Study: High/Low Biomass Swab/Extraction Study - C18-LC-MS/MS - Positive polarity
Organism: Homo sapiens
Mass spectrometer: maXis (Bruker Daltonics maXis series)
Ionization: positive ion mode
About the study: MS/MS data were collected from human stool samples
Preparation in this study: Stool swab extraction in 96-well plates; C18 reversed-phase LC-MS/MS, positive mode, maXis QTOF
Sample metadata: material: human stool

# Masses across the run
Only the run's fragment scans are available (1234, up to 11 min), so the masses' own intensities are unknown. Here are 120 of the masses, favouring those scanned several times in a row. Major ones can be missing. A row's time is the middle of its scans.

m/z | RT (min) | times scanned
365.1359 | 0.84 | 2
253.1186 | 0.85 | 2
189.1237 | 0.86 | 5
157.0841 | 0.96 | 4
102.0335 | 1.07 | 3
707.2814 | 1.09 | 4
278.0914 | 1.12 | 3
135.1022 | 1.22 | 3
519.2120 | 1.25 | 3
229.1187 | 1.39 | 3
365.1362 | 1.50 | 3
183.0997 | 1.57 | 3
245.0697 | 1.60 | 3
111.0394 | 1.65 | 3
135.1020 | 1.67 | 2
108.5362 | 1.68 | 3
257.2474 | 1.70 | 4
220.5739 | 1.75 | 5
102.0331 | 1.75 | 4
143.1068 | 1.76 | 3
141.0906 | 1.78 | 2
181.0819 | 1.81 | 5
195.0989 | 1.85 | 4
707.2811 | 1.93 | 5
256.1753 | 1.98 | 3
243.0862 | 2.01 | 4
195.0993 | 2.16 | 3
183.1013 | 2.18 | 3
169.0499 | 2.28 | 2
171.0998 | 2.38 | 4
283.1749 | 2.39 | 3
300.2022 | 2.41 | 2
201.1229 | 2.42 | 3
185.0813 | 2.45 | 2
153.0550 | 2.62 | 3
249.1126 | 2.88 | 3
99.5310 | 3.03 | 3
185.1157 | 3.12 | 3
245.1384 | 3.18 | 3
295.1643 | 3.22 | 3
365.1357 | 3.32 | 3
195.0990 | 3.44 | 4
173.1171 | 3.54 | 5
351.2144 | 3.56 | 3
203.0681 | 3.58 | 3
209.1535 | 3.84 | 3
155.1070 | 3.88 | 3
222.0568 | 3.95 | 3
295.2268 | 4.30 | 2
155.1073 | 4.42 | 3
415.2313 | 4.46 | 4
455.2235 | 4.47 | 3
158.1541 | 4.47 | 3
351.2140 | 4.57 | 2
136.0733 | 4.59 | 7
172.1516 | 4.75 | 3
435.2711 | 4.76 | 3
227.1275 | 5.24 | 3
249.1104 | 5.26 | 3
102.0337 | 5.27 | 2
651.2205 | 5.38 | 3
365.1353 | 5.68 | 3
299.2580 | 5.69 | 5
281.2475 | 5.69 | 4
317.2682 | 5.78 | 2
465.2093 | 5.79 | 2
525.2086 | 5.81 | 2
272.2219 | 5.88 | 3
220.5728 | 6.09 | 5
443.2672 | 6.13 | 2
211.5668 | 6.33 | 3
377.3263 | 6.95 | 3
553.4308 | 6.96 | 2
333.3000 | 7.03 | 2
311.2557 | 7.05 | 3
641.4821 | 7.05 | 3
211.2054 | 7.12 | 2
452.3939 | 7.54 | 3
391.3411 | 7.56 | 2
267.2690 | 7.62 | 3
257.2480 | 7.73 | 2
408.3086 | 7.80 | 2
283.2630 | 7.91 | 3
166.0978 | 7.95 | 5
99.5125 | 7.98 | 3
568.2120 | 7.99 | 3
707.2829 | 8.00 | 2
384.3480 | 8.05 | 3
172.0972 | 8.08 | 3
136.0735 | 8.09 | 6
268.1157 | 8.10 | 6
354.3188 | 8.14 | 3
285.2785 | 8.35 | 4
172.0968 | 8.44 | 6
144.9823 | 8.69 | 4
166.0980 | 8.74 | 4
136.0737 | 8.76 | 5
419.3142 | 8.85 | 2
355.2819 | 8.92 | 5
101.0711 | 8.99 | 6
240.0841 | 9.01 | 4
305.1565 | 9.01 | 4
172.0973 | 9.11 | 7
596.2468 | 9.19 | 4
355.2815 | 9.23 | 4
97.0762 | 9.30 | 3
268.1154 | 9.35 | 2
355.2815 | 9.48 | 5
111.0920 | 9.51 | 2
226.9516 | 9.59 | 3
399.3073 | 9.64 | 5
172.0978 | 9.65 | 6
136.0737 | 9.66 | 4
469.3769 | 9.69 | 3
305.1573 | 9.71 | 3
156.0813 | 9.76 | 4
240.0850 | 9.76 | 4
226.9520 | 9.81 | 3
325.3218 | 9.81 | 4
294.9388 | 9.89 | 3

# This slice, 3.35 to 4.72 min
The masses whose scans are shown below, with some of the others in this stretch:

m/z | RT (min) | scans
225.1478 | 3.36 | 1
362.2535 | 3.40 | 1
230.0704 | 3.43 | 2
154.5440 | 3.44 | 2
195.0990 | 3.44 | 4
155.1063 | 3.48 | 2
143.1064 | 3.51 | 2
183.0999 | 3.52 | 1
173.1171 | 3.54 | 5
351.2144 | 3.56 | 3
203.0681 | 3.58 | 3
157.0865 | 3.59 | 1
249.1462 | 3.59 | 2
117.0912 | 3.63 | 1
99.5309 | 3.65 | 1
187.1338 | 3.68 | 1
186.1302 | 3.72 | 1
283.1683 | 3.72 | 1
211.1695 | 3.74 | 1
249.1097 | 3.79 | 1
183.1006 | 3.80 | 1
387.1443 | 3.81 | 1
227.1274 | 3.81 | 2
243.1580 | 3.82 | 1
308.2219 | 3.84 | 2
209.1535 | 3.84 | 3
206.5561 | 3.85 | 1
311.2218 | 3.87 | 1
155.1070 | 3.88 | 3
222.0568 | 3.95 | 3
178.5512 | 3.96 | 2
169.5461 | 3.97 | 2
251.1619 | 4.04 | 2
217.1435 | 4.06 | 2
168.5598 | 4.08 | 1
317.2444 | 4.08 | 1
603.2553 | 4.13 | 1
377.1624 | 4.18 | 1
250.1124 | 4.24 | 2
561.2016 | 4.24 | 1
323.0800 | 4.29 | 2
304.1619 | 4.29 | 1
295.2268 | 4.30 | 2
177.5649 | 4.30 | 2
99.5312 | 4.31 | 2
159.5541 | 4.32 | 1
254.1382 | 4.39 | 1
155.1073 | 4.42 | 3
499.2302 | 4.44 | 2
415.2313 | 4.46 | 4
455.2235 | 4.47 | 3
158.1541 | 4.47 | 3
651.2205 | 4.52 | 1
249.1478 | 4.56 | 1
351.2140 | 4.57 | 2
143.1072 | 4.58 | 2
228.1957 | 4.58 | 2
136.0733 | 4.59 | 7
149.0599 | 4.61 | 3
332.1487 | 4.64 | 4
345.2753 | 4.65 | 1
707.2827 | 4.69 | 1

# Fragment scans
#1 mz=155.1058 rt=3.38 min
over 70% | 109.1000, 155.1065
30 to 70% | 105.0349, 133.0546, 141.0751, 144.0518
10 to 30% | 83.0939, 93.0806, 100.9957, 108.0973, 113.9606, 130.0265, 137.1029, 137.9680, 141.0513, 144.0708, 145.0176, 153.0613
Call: Ion formula C9H15O2+; adduct and structure open. A better scan would help confirm this. Some main peaks are unassigned, so the spectrum may be mixed.

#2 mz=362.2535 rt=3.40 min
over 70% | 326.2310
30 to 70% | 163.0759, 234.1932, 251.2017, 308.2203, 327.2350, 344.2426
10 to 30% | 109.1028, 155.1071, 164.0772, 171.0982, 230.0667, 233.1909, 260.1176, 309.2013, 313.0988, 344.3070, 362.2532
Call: Precursor loses H2O to 344.2426, 2 H2O to 326.2310, 3 H2O to 308.2203. Fragments with one fitting formula: 109.1028 C8H13+. No formula scored well. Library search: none.

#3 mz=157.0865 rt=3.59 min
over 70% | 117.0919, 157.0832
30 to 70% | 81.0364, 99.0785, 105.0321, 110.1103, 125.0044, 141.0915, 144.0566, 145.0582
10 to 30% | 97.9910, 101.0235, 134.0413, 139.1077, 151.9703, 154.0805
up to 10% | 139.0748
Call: Precursor loses H2O to 139.0748, C4H8 to 101.0235. Fragments with one fitting formula: 101.0235 C4H5O3+. No formula scored well. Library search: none.

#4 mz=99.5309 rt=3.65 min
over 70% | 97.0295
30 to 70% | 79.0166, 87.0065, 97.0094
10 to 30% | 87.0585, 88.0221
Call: No formula scored well. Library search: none.

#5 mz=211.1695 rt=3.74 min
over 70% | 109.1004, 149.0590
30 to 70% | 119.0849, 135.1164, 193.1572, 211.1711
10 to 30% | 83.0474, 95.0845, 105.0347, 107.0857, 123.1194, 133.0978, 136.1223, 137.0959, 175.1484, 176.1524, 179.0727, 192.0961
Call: Ion formula probably C13H23O2+. A better scan would help confirm this.

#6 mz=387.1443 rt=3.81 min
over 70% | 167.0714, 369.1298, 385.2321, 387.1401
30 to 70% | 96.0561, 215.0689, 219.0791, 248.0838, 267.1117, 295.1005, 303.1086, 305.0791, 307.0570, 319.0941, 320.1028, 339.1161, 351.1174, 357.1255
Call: Ion formula probably C21H23O7+. Some main peaks are unassigned, so the spectrum may be mixed.

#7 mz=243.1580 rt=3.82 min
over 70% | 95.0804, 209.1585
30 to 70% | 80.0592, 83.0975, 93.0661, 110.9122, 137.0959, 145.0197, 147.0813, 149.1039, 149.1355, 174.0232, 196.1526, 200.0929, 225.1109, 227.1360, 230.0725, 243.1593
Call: Ion formula probably C13H23O4+. A better scan would help confirm this. Some main peaks are unassigned, so the spectrum may be mixed.

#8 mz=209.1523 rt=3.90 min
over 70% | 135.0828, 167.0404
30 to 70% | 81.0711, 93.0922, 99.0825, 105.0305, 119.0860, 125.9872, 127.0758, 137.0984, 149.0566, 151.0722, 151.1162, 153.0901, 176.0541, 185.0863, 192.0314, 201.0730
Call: Ion formula probably C13H21O2+. A better scan would help confirm this. Some main peaks are unassigned, so the spectrum may be mixed.

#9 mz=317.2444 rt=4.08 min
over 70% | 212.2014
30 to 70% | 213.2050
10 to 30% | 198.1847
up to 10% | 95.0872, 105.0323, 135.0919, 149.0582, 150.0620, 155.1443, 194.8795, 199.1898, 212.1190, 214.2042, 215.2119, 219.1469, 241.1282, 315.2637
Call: Ion formula probably C16H33N2O4+. (p = 0.69).
Peak assignments:
  212.2014: C13H26NO+
  198.1847: C12H24NO+

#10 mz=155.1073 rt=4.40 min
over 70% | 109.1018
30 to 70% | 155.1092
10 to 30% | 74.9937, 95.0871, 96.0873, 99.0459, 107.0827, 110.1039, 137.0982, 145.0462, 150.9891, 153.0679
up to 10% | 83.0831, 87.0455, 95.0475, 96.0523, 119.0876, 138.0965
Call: Ion formula C9H15O2+; adduct and structure open. A better scan would help confirm this.

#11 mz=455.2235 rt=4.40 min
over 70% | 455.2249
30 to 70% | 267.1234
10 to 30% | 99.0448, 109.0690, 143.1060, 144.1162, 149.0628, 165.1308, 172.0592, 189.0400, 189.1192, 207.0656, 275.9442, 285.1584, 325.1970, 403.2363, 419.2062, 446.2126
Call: Ion formula probably C21H36NaO9+. This ion alone may not settle the call. Some main peaks are unassigned, so the spectrum may be mixed.

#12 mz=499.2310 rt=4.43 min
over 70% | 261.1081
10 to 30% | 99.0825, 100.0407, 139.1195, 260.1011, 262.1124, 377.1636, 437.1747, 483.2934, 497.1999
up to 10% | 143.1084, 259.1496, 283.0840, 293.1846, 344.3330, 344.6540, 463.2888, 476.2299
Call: Ion formula probably C26H36NaO8+. A better scan would help confirm this.

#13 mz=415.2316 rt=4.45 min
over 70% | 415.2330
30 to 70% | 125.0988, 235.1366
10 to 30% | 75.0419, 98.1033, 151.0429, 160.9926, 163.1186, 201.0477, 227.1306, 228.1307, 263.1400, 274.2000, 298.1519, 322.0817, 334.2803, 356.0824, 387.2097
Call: Ion formula probably C21H35O8+. This ion alone may not settle the call. Some main peaks are unassigned, so the spectrum may be mixed.

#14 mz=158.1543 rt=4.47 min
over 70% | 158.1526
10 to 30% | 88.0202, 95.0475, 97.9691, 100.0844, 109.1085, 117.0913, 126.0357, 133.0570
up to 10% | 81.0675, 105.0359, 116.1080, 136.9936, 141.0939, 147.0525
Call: Ion formula probably C9H20NO+. A better scan would help confirm this.

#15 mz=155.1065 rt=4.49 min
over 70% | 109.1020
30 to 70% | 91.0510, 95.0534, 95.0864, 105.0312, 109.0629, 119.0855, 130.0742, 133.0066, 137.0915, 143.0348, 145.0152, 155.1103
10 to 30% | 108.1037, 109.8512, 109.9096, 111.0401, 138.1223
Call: Precursor loses 2 H2O to 119.0855, CH2O2 to 109.1020, C2H4O2 to 95.0864. Fragments with one fitting formula: 109.1020 C8H13+, 95.0864 C7H11+. No formula scored well. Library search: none.

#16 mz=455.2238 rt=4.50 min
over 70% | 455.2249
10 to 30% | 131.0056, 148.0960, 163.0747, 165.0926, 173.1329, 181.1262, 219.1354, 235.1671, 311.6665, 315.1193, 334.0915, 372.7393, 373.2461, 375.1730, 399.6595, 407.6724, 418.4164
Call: Ion formula probably C21H36NaO9+. This ion alone may not settle the call.

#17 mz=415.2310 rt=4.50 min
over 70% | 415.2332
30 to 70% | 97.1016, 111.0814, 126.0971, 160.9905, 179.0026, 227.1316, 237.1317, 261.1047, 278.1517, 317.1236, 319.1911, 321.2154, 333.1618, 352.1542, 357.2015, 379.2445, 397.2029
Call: Ion formula probably C21H35O8+. This ion alone may not settle the call. Some main peaks are unassigned, so the spectrum may be mixed.

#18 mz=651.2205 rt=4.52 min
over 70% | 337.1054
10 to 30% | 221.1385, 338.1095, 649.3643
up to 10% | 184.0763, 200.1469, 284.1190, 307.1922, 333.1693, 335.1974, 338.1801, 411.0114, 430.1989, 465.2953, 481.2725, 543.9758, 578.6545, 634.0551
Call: Ion formula probably C36H36NaO10+. This ion alone may not settle the call. (p = 0.68).
Peak assignments:
  335.1974: C21H28NaO2+
  307.1922: C18H27O4+

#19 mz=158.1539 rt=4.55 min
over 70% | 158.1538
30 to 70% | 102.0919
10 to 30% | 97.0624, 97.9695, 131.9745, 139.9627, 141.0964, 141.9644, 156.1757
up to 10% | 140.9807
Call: Ion formula probably C9H20NO+.

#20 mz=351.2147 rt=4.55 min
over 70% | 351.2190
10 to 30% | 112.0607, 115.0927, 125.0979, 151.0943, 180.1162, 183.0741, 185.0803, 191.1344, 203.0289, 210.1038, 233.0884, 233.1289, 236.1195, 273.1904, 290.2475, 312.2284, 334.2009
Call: Ion formula probably C20H31O5+. A better scan would help confirm this. Some main peaks are unassigned, so the spectrum may be mixed.

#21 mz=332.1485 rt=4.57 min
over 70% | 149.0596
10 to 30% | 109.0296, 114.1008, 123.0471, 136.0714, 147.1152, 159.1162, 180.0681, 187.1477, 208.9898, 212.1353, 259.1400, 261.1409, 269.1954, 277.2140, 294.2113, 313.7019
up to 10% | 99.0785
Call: Ion formula probably C18H22NO5+. A better scan would help confirm this.

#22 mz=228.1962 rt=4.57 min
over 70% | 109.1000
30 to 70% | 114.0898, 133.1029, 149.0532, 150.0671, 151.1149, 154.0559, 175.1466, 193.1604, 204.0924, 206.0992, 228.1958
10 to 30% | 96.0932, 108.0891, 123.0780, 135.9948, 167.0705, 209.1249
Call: Ion formula probably C13H26NO2+. Some main peaks are unassigned, so the spectrum may be mixed.

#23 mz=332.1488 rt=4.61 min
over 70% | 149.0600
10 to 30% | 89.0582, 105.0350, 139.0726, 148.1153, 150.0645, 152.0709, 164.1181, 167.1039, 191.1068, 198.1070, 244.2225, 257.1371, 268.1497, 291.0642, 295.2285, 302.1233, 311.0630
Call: Ion formula probably C18H22NO5+. A better scan would help confirm this.

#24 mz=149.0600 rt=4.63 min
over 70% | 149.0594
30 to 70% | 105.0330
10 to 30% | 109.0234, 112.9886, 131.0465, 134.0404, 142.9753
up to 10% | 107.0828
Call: Ion C9H9O2+, likely [M+H]+ of C9H8O2; structure open.

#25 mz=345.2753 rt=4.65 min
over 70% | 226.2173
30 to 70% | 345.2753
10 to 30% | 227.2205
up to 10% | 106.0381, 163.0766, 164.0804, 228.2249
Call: [M+H]+ of C18H36N2O4; a weak lead is CCCCCCCCCCCC(=O)NCCN(CCO)CC(=O)O or something close to it. (p = 0.69). Likely class: Carboxylic acids and derivatives.
Peak assignments:
  345.2753: C18H37N2O4+ (precursor)
  226.2173: C14H28NO+
  163.0766: C10H11O2+

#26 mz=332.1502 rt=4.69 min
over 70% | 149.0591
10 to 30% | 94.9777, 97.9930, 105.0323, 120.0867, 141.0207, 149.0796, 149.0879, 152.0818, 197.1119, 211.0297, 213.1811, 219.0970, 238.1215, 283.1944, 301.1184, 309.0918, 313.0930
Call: Ion formula probably C18H22NO5+. Some main peaks are unassigned, so the spectrum may be mixed.

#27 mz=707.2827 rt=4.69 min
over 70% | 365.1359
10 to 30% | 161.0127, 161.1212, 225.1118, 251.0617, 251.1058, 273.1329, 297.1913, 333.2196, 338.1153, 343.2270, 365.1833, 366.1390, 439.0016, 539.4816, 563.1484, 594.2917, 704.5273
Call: Ion formula probably C40H44NaO10+. This ion alone may not settle the call. (p = 0.53).
Peak assignments:
  365.1833: C16H29O9+
  297.1913: C13H29O7+

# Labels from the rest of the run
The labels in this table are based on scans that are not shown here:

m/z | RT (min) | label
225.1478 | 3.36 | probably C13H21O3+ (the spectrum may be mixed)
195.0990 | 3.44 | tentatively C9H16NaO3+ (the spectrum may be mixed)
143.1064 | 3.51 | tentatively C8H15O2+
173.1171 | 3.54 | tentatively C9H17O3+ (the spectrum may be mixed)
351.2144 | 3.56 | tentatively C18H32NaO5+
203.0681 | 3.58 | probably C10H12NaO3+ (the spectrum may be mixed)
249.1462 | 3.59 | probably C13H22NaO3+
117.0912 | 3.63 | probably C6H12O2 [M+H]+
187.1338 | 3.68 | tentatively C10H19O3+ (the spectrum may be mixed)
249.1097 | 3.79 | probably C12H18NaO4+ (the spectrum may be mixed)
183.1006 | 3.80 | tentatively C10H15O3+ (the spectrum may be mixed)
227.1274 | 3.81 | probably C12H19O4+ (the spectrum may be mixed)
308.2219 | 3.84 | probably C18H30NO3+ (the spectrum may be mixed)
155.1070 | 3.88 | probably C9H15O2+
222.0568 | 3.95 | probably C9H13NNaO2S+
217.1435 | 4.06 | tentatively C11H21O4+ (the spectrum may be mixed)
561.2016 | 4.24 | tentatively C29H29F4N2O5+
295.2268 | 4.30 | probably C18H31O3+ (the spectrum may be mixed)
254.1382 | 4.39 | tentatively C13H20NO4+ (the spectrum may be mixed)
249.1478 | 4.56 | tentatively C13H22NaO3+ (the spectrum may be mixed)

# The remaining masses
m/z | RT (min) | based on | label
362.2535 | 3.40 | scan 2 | unknown
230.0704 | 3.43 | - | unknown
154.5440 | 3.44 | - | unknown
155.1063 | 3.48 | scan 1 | probably C9H15O2+ (the spectrum may be mixed)
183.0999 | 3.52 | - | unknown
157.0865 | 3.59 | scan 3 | unknown
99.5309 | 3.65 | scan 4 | unknown
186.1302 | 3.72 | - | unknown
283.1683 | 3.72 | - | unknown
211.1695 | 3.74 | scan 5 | tentatively C13H23O2+
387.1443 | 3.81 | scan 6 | tentatively C21H23O7+ (the spectrum may be mixed)
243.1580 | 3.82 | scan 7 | tentatively C13H23O4+ (the spectrum may be mixed)
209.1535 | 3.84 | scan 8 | tentatively C13H21O2+ (the spectrum may be mixed)
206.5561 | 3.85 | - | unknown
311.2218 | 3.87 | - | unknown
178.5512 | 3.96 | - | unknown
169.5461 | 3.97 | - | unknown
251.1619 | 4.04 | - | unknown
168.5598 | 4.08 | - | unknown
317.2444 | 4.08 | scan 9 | tentatively C16H33N2O4+
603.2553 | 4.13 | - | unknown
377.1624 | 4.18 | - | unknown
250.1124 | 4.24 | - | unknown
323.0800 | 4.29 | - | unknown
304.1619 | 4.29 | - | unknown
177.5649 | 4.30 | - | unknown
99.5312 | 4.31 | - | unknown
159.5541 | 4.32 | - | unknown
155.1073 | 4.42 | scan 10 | probably C9H15O2+
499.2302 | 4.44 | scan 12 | tentatively C26H36NaO8+
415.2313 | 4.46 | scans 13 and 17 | tentatively C21H35O8+ (the spectrum may be mixed)
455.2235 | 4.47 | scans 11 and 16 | tentatively C21H36NaO9+ (the spectrum may be mixed)
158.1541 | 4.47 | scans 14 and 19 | tentatively C9H20NO+
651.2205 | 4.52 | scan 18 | tentatively C36H36NaO10+
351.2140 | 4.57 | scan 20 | tentatively C20H31O5+ (the spectrum may be mixed)
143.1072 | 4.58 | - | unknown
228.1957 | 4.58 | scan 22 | tentatively C13H26NO2+ (the spectrum may be mixed)
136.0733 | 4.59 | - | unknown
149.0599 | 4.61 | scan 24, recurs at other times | probably C9H8O2 [M+H]+ (perhaps background, or a peak's tail)
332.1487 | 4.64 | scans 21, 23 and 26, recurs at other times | tentatively C18H22NO5+ (perhaps background, or a peak's tail)
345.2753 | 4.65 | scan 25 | tentatively CCCCCCCCCCCC(=O)NCCN(CCO)CC(=O)O or an isomer, C18H36N2O4 [M+H]+, usually a lab contaminant
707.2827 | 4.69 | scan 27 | tentatively C40H44NaO10+